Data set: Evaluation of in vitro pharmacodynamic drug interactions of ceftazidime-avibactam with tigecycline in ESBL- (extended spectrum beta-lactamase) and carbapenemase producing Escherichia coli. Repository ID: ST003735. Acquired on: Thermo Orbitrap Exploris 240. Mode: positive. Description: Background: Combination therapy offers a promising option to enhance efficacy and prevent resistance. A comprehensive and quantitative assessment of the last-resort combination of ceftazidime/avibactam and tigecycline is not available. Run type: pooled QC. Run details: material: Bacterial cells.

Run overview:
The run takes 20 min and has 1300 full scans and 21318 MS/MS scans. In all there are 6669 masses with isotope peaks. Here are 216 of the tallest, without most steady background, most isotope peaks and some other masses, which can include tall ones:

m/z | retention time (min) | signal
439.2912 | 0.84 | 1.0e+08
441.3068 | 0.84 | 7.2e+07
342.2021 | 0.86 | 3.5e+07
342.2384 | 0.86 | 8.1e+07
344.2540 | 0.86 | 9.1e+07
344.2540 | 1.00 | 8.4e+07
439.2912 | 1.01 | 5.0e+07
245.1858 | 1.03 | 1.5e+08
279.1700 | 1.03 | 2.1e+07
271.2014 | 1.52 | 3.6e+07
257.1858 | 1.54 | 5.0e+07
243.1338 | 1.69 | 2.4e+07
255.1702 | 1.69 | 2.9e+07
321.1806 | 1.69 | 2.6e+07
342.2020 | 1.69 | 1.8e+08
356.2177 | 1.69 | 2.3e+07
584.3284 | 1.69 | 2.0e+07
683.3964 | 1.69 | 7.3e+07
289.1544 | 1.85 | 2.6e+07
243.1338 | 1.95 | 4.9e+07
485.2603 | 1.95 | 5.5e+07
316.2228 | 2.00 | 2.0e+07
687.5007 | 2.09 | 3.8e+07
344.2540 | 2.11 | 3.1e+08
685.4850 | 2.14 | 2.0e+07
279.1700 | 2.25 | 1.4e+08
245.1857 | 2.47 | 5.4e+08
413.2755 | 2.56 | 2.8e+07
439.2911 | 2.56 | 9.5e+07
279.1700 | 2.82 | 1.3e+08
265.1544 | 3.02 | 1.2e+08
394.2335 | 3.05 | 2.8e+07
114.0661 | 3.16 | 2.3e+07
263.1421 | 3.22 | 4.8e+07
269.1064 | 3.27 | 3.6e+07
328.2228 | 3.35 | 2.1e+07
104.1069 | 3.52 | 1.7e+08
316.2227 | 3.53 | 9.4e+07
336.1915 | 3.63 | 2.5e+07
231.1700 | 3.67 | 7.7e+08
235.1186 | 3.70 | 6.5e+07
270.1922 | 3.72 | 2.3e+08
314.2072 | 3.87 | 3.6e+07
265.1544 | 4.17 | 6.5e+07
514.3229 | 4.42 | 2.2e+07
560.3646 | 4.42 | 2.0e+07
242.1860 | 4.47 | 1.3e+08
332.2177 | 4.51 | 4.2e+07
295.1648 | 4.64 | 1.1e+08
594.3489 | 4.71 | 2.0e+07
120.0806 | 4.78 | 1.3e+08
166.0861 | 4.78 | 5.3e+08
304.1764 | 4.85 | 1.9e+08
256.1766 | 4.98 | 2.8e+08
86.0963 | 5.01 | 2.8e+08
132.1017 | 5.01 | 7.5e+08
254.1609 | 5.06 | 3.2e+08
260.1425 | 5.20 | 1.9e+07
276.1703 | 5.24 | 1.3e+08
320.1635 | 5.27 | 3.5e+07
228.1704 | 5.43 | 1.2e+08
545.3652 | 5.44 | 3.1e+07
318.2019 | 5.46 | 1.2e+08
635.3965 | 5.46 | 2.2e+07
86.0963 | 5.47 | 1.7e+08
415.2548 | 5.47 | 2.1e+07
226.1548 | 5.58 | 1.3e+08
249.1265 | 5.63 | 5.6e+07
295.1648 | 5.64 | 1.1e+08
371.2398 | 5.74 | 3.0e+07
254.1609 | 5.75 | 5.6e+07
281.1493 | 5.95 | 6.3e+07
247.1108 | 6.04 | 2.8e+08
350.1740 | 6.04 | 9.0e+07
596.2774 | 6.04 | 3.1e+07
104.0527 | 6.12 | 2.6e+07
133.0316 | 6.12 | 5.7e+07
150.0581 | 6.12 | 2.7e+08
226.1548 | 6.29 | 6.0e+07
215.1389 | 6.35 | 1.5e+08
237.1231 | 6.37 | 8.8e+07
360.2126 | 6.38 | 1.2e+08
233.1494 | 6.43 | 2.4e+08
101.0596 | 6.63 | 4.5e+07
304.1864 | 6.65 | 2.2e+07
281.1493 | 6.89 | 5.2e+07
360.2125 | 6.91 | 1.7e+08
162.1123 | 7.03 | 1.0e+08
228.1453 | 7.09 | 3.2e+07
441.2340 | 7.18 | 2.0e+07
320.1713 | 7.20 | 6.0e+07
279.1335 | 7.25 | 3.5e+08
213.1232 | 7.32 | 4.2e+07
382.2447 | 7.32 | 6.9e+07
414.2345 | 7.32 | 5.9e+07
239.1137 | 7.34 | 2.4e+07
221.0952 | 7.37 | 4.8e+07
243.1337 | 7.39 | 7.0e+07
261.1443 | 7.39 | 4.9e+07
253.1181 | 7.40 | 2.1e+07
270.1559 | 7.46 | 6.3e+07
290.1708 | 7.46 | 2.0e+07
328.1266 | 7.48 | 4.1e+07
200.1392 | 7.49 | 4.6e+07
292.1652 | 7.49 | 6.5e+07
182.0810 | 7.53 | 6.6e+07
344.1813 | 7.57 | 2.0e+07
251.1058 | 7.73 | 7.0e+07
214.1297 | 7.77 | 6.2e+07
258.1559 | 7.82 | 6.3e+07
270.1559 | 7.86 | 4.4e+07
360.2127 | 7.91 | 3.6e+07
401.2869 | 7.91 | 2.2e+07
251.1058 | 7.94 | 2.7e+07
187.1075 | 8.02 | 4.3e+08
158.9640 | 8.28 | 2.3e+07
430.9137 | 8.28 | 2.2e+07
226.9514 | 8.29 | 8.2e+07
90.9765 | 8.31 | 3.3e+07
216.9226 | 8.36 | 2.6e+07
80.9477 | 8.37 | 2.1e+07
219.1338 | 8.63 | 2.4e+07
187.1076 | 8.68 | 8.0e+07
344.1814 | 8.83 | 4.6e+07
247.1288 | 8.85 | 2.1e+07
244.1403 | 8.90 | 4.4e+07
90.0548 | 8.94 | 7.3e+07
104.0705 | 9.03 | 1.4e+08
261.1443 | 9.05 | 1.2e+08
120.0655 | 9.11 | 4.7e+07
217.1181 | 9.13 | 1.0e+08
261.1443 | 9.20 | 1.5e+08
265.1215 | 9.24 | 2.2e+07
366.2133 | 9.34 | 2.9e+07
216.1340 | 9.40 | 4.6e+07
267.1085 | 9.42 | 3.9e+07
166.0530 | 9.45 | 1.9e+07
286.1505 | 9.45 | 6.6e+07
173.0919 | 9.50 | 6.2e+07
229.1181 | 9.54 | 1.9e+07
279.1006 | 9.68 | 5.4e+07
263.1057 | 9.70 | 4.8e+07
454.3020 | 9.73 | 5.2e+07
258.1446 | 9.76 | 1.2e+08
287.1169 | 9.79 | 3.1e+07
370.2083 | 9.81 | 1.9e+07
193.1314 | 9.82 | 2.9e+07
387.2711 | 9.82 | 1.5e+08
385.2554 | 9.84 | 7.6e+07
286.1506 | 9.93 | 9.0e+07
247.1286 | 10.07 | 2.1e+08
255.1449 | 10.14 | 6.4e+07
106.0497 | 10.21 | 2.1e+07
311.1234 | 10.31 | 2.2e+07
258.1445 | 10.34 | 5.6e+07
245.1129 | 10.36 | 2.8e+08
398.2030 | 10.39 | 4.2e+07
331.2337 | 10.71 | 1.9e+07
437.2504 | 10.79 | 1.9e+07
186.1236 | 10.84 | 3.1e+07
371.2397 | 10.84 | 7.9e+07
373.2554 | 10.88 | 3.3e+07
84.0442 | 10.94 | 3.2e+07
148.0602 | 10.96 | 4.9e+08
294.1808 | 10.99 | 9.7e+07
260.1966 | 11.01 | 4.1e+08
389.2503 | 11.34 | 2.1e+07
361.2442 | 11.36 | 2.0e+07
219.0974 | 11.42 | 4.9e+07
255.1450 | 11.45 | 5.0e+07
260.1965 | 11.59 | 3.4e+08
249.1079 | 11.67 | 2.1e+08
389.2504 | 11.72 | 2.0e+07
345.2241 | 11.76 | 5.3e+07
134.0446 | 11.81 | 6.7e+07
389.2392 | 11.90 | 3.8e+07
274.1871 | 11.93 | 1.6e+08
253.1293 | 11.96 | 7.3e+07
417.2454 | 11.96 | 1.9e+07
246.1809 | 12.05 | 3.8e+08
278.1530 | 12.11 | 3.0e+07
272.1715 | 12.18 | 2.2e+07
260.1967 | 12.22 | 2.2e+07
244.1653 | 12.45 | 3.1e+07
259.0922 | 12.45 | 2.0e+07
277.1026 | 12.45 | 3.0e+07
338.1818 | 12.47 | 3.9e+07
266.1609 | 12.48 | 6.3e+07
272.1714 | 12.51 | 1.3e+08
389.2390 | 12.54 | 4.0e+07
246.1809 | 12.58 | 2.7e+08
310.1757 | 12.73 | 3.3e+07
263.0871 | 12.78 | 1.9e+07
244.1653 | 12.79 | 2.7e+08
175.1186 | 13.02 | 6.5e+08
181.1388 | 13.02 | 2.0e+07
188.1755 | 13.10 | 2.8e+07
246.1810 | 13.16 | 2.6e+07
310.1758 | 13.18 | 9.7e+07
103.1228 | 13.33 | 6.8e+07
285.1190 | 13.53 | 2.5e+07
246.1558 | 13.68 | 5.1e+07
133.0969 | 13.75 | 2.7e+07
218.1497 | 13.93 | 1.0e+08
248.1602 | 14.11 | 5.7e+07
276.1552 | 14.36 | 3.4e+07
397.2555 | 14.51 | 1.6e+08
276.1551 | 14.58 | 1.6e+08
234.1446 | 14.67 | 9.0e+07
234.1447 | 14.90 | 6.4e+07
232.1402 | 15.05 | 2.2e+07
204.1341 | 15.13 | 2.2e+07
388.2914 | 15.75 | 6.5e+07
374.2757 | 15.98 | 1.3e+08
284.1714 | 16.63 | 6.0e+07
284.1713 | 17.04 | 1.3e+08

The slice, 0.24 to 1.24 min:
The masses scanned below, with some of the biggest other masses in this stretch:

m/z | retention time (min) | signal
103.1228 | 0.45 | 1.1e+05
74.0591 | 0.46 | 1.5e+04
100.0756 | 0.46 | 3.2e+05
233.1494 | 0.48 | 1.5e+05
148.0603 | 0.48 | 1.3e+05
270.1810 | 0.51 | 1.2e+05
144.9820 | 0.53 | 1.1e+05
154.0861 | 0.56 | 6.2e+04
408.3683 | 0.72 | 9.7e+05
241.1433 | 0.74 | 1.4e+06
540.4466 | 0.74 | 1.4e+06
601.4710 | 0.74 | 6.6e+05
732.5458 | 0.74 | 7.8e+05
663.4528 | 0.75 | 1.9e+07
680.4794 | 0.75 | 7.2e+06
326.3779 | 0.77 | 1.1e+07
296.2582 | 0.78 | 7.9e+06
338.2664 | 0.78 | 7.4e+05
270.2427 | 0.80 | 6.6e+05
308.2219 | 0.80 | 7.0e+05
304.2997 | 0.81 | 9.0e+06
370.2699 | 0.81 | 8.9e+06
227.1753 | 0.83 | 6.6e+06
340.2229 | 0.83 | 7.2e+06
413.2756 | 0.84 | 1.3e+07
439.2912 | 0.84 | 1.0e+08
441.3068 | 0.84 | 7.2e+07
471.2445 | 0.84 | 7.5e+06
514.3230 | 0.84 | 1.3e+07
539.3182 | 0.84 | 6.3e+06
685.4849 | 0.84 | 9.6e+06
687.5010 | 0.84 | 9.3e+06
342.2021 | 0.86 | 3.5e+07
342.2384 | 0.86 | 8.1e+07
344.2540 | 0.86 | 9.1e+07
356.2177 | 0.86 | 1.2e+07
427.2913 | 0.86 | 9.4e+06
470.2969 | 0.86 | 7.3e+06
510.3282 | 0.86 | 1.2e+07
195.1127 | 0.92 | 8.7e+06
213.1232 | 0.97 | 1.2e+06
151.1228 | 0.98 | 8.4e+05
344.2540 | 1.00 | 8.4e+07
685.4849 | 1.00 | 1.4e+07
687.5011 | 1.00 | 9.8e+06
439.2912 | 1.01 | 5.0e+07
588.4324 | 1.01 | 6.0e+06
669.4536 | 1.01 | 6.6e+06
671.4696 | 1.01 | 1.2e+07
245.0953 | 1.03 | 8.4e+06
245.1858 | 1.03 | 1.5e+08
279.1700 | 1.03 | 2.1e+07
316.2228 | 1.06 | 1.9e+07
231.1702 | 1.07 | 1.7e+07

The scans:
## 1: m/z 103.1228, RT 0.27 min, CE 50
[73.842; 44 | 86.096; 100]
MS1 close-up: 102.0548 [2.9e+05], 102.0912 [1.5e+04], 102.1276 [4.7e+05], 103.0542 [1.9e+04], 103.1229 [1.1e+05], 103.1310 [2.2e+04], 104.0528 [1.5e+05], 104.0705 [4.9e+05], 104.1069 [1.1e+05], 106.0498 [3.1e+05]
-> Ion C5H15N2+, likely [M+H]+ of C5H14N2; structure open. Likely class: Organonitrogen compounds. A better scan would help confirm this.
Chance of each structure for C5H14N2 [M+H]+:
  0.23 Cadaverine, NCCCCCN
  0.77 something else
Peak formulas, by exact mass:
  86.096 = C5H12N+ (loss of NH3)

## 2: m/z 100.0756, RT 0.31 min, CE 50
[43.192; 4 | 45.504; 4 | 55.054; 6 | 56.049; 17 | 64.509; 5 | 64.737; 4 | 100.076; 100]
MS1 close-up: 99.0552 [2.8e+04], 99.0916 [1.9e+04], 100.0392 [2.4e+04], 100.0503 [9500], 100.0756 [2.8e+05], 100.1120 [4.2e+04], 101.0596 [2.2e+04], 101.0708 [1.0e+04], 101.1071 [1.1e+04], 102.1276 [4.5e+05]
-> Ion formula C5H10NO+; adduct and structure open.
Peak formulas, by exact mass:
  100.076 = C5H10NO+ (precursor)
  56.049 = C3H6N+ (loss of C2H4O)
  55.054 = C4H7+ (loss of CH3NO)

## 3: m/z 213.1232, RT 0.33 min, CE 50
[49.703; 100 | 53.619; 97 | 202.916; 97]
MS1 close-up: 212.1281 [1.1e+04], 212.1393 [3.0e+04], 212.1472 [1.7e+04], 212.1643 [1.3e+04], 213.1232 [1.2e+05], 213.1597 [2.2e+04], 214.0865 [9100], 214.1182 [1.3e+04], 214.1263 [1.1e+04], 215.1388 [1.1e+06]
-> Ion formula C10H17N2O3+; adduct and structure open. This ion alone may not settle the call. Some main peaks are unassigned, so the spectrum may be mixed.

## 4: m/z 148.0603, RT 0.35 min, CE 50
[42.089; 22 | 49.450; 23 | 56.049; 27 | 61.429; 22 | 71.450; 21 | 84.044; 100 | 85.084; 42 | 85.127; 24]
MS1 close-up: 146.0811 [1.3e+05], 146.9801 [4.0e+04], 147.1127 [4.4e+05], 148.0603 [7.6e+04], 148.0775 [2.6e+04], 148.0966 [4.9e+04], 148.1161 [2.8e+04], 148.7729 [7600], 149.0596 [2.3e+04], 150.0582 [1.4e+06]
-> [M+H]+ of C5H9NO4; a weak lead is glutamic acid, NC(CCC(=O)O)C(=O)O or something close to it. Some main peaks are unassigned, so the spectrum may be mixed. The spectrum may be mixed.

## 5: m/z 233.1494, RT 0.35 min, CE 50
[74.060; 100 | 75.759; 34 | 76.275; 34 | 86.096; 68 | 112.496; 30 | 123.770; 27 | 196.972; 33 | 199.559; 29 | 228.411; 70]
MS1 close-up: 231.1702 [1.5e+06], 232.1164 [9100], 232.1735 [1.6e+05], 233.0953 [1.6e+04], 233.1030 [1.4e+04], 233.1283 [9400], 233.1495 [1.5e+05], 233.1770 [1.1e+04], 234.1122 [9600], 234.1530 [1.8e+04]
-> Ion formula C10H21N2O4+; adduct and structure open. Some main peaks are unassigned, so the spectrum may be mixed.

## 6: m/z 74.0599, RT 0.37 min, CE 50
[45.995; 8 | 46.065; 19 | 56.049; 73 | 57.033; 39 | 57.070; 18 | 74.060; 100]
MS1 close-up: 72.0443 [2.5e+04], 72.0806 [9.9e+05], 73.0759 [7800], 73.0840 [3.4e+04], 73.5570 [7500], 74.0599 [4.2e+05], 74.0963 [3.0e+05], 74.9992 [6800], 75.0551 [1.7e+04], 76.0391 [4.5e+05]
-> Ion C3H8NO+, likely [M+H]+ of C3H7NO; structure open.
Chance of each structure for C3H7NO [M+H]+:
  0.39 Aminoacetone, CC(=O)CN
  0.09 Propanamide, CCC(N)=O
  0.03 2-aminoprop-2-en-1-ol, C=C(N)CO
  0.49 something else
Peak formulas, by exact mass:
  74.060 = C3H8NO+ (precursor)
  57.033 = C3H5O+ (loss of NH3)
  56.049 = C3H6N+ (loss of H2O)
  46.065 = C2H8N+ (loss of CO)

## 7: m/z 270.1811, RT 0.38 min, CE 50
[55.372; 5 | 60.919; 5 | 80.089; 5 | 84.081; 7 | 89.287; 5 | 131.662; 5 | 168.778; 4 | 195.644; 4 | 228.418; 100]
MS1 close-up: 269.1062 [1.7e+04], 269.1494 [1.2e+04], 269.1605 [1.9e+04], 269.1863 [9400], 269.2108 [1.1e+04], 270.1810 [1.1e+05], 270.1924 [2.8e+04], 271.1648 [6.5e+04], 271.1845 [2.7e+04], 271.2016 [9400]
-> Ion formula C13H24N3O3+; adduct and structure open. A better scan would help confirm this. Some main peaks are unassigned, so the spectrum may be mixed.

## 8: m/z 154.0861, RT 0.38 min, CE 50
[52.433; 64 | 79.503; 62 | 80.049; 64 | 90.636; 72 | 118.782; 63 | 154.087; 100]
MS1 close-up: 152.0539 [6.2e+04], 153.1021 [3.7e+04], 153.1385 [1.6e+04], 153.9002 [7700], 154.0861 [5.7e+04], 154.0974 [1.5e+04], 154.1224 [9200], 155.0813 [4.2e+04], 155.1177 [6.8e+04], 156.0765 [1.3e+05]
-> Ion formula C8H12NO2+; adduct and structure open. A better scan would help confirm this. Some main peaks are unassigned, so the spectrum may be mixed.

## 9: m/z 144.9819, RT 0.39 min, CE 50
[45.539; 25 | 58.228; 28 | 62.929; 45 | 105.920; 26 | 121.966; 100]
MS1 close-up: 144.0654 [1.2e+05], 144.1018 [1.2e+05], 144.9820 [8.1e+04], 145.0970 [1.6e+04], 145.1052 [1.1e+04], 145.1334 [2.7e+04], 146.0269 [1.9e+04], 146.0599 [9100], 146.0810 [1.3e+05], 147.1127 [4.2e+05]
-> Reads as inorganic or metal-containing ion. A better scan would help confirm this.

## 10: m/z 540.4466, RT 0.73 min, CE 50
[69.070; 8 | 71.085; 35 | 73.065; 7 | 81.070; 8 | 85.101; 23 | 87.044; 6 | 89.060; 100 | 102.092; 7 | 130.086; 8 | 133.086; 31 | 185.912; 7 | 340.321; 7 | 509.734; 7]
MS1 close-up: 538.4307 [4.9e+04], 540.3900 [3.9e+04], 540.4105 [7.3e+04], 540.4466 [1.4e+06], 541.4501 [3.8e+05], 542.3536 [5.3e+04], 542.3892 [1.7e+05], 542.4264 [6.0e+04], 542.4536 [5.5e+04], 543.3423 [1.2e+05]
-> Ion C28H62NO8+, likely [M+NH4]+ of C28H58O8; structure open. Likely class: Organooxygen compounds.
Chance of each structure for C28H58O8 [M+NH4]+:
  0.53 CCCCCCCCCCCCCCOCCOCCOCCOCCOCCOCCOCCO
  0.47 something else
Peak formulas, by exact mass:
  87.044 = C4H7O2+
  85.101 = C6H13+
  81.070 = C6H9+
  73.065 = C4H9O+
  71.085 = C5H11+
  69.070 = C5H9+

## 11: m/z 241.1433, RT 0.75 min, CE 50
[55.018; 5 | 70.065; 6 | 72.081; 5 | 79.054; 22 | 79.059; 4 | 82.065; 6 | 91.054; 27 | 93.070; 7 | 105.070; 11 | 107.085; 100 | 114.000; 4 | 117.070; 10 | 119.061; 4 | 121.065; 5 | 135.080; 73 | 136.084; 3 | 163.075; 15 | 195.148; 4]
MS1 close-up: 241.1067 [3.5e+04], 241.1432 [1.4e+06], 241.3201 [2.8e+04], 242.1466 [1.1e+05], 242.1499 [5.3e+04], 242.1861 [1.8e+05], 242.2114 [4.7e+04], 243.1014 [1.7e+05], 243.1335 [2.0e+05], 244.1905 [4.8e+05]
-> Ion C13H21O4+, likely [M+H]+ of C13H20O4; structure open.
Chance of each structure for C13H20O4 [M+H]+:
  0.12 CCOC(=O)C(C)=CC1C(C(=O)OC)C1(C)C
  0.06 1-O-ethyl 9-O-methyl (2E,7E)-2-methylnona-2,7-dienedioate, CCOC(=O)C(C)=CCCCC=CC(=O)OC
  0.05 CCOC(=O)C1C(C=C(C)C(=O)OC)C1(C)C
  0.04 CCOC(=O)C(C)=CC=CCC(C)C(=O)OC
  0.73 something else
Peak formulas, by exact mass:
  163.075 = C10H11O2+
  135.080 = C9H11O+
  121.065 = C8H9O+
  117.070 = C9H9+
  107.085 = C8H11+
  105.070 = C8H9+
  93.070 = C7H9+
  91.054 = C7H7+
  79.054 = C6H7+
  55.018 = C3H3O+

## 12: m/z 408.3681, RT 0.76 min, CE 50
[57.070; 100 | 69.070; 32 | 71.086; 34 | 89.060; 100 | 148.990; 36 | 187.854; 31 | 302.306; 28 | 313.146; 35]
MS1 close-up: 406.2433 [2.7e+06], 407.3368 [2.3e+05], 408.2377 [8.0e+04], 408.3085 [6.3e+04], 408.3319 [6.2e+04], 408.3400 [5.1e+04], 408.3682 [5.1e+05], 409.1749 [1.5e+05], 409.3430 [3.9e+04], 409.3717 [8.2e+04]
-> Ion formula probably C22H50NO5+.
Peak formulas, by exact mass:
  302.306 = C18H40NO2+
  71.086 = C5H11+
  69.070 = C5H9+
  57.070 = C4H9+

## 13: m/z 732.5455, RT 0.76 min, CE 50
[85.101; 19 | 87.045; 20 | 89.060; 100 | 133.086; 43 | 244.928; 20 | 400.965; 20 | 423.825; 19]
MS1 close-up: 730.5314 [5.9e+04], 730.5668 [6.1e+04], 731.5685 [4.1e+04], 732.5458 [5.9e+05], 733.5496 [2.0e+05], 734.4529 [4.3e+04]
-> Ion C36H78NO13+, likely [M+NH4]+ of C36H74O13; structure open.
Chance of each structure for C36H74O13 [M+NH4]+:
  0.54 CCCCCCCCCCCCOCCOCCOCCOCCOCCOCCOCCOCCOCCOCCOCCOCCO
  0.46 something else
Peak formulas, by exact mass:
  133.086 = C6H13O3+
  89.060 = C4H9O2+
  87.045 = C4H7O2+
  85.101 = C6H13+

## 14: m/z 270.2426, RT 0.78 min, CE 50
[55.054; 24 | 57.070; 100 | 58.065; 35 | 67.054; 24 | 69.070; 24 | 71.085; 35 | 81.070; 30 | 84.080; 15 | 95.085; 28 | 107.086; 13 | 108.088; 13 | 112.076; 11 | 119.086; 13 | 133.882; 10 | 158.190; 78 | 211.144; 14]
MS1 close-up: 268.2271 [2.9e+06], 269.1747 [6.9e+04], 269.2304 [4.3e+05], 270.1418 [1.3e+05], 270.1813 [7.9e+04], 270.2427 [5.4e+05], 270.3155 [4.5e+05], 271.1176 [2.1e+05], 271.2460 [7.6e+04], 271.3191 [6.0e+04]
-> Ion formula C16H32NO2+; adduct and structure open.
Peak formulas, by exact mass:
  158.190 = C10H24N+
  119.086 = C9H11+
  112.076 = C6H10NO+
  107.086 = C8H11+
  95.085 = C7H11+
  84.080 = C5H10N+
  81.070 = C6H9+
  71.085 = C5H11+
  69.070 = C5H9+
  67.054 = C5H7+
  58.065 = C3H8N+
  57.070 = C4H9+
  55.054 = C4H7+

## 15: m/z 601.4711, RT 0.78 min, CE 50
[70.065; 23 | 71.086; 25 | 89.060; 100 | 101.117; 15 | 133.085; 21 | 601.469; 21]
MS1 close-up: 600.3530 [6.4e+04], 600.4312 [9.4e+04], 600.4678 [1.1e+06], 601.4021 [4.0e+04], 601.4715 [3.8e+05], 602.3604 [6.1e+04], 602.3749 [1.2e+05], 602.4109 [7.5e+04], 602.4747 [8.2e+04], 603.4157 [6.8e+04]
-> Ion formula C30H66NO10+; adduct and structure open. What was isolated is the M+1 isotope of that ion.

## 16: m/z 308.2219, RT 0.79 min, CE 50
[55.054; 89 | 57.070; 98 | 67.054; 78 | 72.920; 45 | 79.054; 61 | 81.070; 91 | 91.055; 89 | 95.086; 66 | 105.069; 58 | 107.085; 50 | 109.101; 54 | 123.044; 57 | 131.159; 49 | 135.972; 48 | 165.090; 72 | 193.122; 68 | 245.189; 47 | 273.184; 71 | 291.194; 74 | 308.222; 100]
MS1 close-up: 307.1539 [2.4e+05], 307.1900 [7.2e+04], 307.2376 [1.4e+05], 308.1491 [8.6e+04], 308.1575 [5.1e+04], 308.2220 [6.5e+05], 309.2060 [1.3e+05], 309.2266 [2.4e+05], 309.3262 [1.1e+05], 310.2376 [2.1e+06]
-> Ion formula C18H30NO3+; adduct and structure open.
Peak formulas, by exact mass:
  308.222 = C18H30NO3+ (precursor)
  273.184 = C18H25O2+ (loss of H2O + NH3)
  193.122 = C12H17O2+
  165.090 = C10H13O2+
  123.044 = C7H7O2+
  109.101 = C8H13+
  107.085 = C8H11+
  105.069 = C8H9+
  95.086 = C7H11+
  91.055 = C7H7+
  81.070 = C6H9+
  79.054 = C6H7+
  67.054 = C5H7+
  57.070 = C4H9+
  55.054 = C4H7+

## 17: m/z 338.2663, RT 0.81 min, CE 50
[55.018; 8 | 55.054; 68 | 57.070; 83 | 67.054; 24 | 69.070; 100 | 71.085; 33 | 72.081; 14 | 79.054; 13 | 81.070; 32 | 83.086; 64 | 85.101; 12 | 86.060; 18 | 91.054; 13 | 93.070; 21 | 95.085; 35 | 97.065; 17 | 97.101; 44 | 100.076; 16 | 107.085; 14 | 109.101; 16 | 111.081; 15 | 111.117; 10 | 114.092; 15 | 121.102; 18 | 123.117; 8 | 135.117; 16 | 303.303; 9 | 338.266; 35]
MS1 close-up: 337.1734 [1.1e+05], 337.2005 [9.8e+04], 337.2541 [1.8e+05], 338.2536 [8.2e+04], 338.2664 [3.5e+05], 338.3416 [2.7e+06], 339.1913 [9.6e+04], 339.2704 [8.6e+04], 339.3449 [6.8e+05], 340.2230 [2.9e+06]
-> Ion formula C18H37NNaO3+; adduct and structure open. This ion alone may not settle the call.
Peak formulas, by exact mass:
  338.266 = C18H37NNaO3+ (precursor)
  135.117 = C10H15+
  123.117 = C9H15+
  121.102 = C9H13+
  114.092 = C6H12NO+
  111.117 = C8H15+
  111.081 = C7H11O+
  109.101 = C8H13+
  107.085 = C8H11+
  100.076 = C5H10NO+
  97.101 = C7H13+
  97.065 = C6H9O+
  95.085 = C7H11+
  93.070 = C7H9+
  91.054 = C7H7+
  86.060 = C4H8NO+
  85.101 = C6H13+
  83.086 = C6H11+
  81.070 = C6H9+
  79.054 = C6H7+
  72.081 = C4H10N+
  71.085 = C5H11+
  69.070 = C5H9+
  67.054 = C5H7+
  57.070 = C4H9+
  55.054 = C4H7+
  55.018 = C3H3O+

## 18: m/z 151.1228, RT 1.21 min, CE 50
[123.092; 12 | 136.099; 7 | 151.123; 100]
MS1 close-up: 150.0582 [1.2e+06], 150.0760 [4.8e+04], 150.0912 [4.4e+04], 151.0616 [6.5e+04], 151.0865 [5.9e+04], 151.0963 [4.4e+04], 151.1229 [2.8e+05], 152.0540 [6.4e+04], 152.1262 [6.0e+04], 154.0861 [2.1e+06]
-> Ion formula C9H15N2+; adduct and structure open. A better scan would help confirm this.
Chance of each structure for C9H14N2 [M+H]+:
  0.18 Diethylmethyl pyrazine, CCc1ncc(C)nc1CC
  0.03 2-ethyl-3,5,6-trimethylpyrazine, CCc1nc(C)c(C)nc1C
  0.79 something else
Peak formulas, by exact mass:
  151.123 = C9H15N2+ (precursor)
  136.099 = C8H12N2+•
  123.092 = C7H11N2+ (loss of C2H4)

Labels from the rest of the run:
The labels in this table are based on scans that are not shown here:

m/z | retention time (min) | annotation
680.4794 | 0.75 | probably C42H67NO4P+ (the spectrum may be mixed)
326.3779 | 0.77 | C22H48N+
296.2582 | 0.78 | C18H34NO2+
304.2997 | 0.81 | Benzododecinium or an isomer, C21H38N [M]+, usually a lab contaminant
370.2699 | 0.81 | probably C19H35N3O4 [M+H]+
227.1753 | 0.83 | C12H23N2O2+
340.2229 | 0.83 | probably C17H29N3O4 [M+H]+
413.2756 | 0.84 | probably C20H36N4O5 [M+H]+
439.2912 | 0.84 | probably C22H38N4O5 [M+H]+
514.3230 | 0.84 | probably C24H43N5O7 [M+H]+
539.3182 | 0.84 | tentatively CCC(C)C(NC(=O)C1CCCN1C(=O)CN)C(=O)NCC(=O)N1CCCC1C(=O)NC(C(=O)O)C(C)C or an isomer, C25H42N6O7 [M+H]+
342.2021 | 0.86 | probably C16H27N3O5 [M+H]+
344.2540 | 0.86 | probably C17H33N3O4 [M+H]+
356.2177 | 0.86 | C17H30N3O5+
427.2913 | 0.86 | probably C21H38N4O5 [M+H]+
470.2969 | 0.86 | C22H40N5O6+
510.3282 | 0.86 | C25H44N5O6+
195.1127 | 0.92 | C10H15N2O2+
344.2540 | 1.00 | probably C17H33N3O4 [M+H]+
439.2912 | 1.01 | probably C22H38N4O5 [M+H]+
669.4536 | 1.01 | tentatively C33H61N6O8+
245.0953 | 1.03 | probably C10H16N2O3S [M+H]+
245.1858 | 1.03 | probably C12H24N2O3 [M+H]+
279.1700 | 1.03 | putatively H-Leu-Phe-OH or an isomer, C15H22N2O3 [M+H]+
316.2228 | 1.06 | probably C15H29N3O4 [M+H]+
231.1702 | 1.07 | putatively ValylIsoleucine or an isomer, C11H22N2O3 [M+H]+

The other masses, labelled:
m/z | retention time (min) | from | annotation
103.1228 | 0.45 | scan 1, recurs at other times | probably C5H14N2 [M+H]+ (perhaps background, or a peak's tail)
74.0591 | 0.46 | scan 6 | probably C3H7NO [M+H]+
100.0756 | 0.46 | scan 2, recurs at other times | C5H10NO+ (perhaps background, or a peak's tail)
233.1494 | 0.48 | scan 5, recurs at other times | probably C10H21N2O4+ (the spectrum may be mixed) (perhaps background, or a peak's tail)
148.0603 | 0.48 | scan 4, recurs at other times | tentatively glutamic acid or an isomer, C5H9NO4 [M+H]+ (the spectrum may be mixed) (perhaps background, or a peak's tail)
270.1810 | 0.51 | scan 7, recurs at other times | probably C13H24N3O3+ (the spectrum may be mixed) (perhaps background, or a peak's tail)
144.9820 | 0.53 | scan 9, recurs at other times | probably an inorganic or metal-containing ion (perhaps background, or a peak's tail)
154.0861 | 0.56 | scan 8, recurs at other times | probably C8H12NO2+ (the spectrum may be mixed) (perhaps background, or a peak's tail)
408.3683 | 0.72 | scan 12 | tentatively C22H50NO5+
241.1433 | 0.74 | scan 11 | probably C13H20O4 [M+H]+
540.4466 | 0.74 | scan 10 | probably C28H58O8 [M+NH4]+
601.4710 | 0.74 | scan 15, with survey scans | probably an isotope peak of 600.4675
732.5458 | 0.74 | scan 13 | probably C36H74O13 [M+NH4]+
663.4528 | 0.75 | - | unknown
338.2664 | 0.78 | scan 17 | probably C18H37NNaO3+
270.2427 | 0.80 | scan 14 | C16H32NO2+
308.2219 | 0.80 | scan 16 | C18H30NO3+
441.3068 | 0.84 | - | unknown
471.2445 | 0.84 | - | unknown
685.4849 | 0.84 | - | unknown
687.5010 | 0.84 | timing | probably [2M+H]+ of the molecule that gives 344.2540 (C17H33N3O4)
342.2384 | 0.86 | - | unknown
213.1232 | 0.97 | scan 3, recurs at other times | probably C10H17N2O3+ (the spectrum may be mixed) (perhaps background, or a peak's tail)
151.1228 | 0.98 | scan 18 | probably C9H15N2+
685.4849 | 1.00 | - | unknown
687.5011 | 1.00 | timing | probably [2M+H]+ of the molecule that gives 344.2540 (C17H33N3O4)
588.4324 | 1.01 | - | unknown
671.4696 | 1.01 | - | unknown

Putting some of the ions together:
- At 0.86 min, 2 masses probably come from one molecule, C17H33N3O4: 344.2540 [M+H]+ and 687.5010 [2M+H]+.
- At 1.00 min, 2 masses probably come from one molecule, C17H33N3O4: 344.2540 [M+H]+ and 687.5011 [2M+H]+.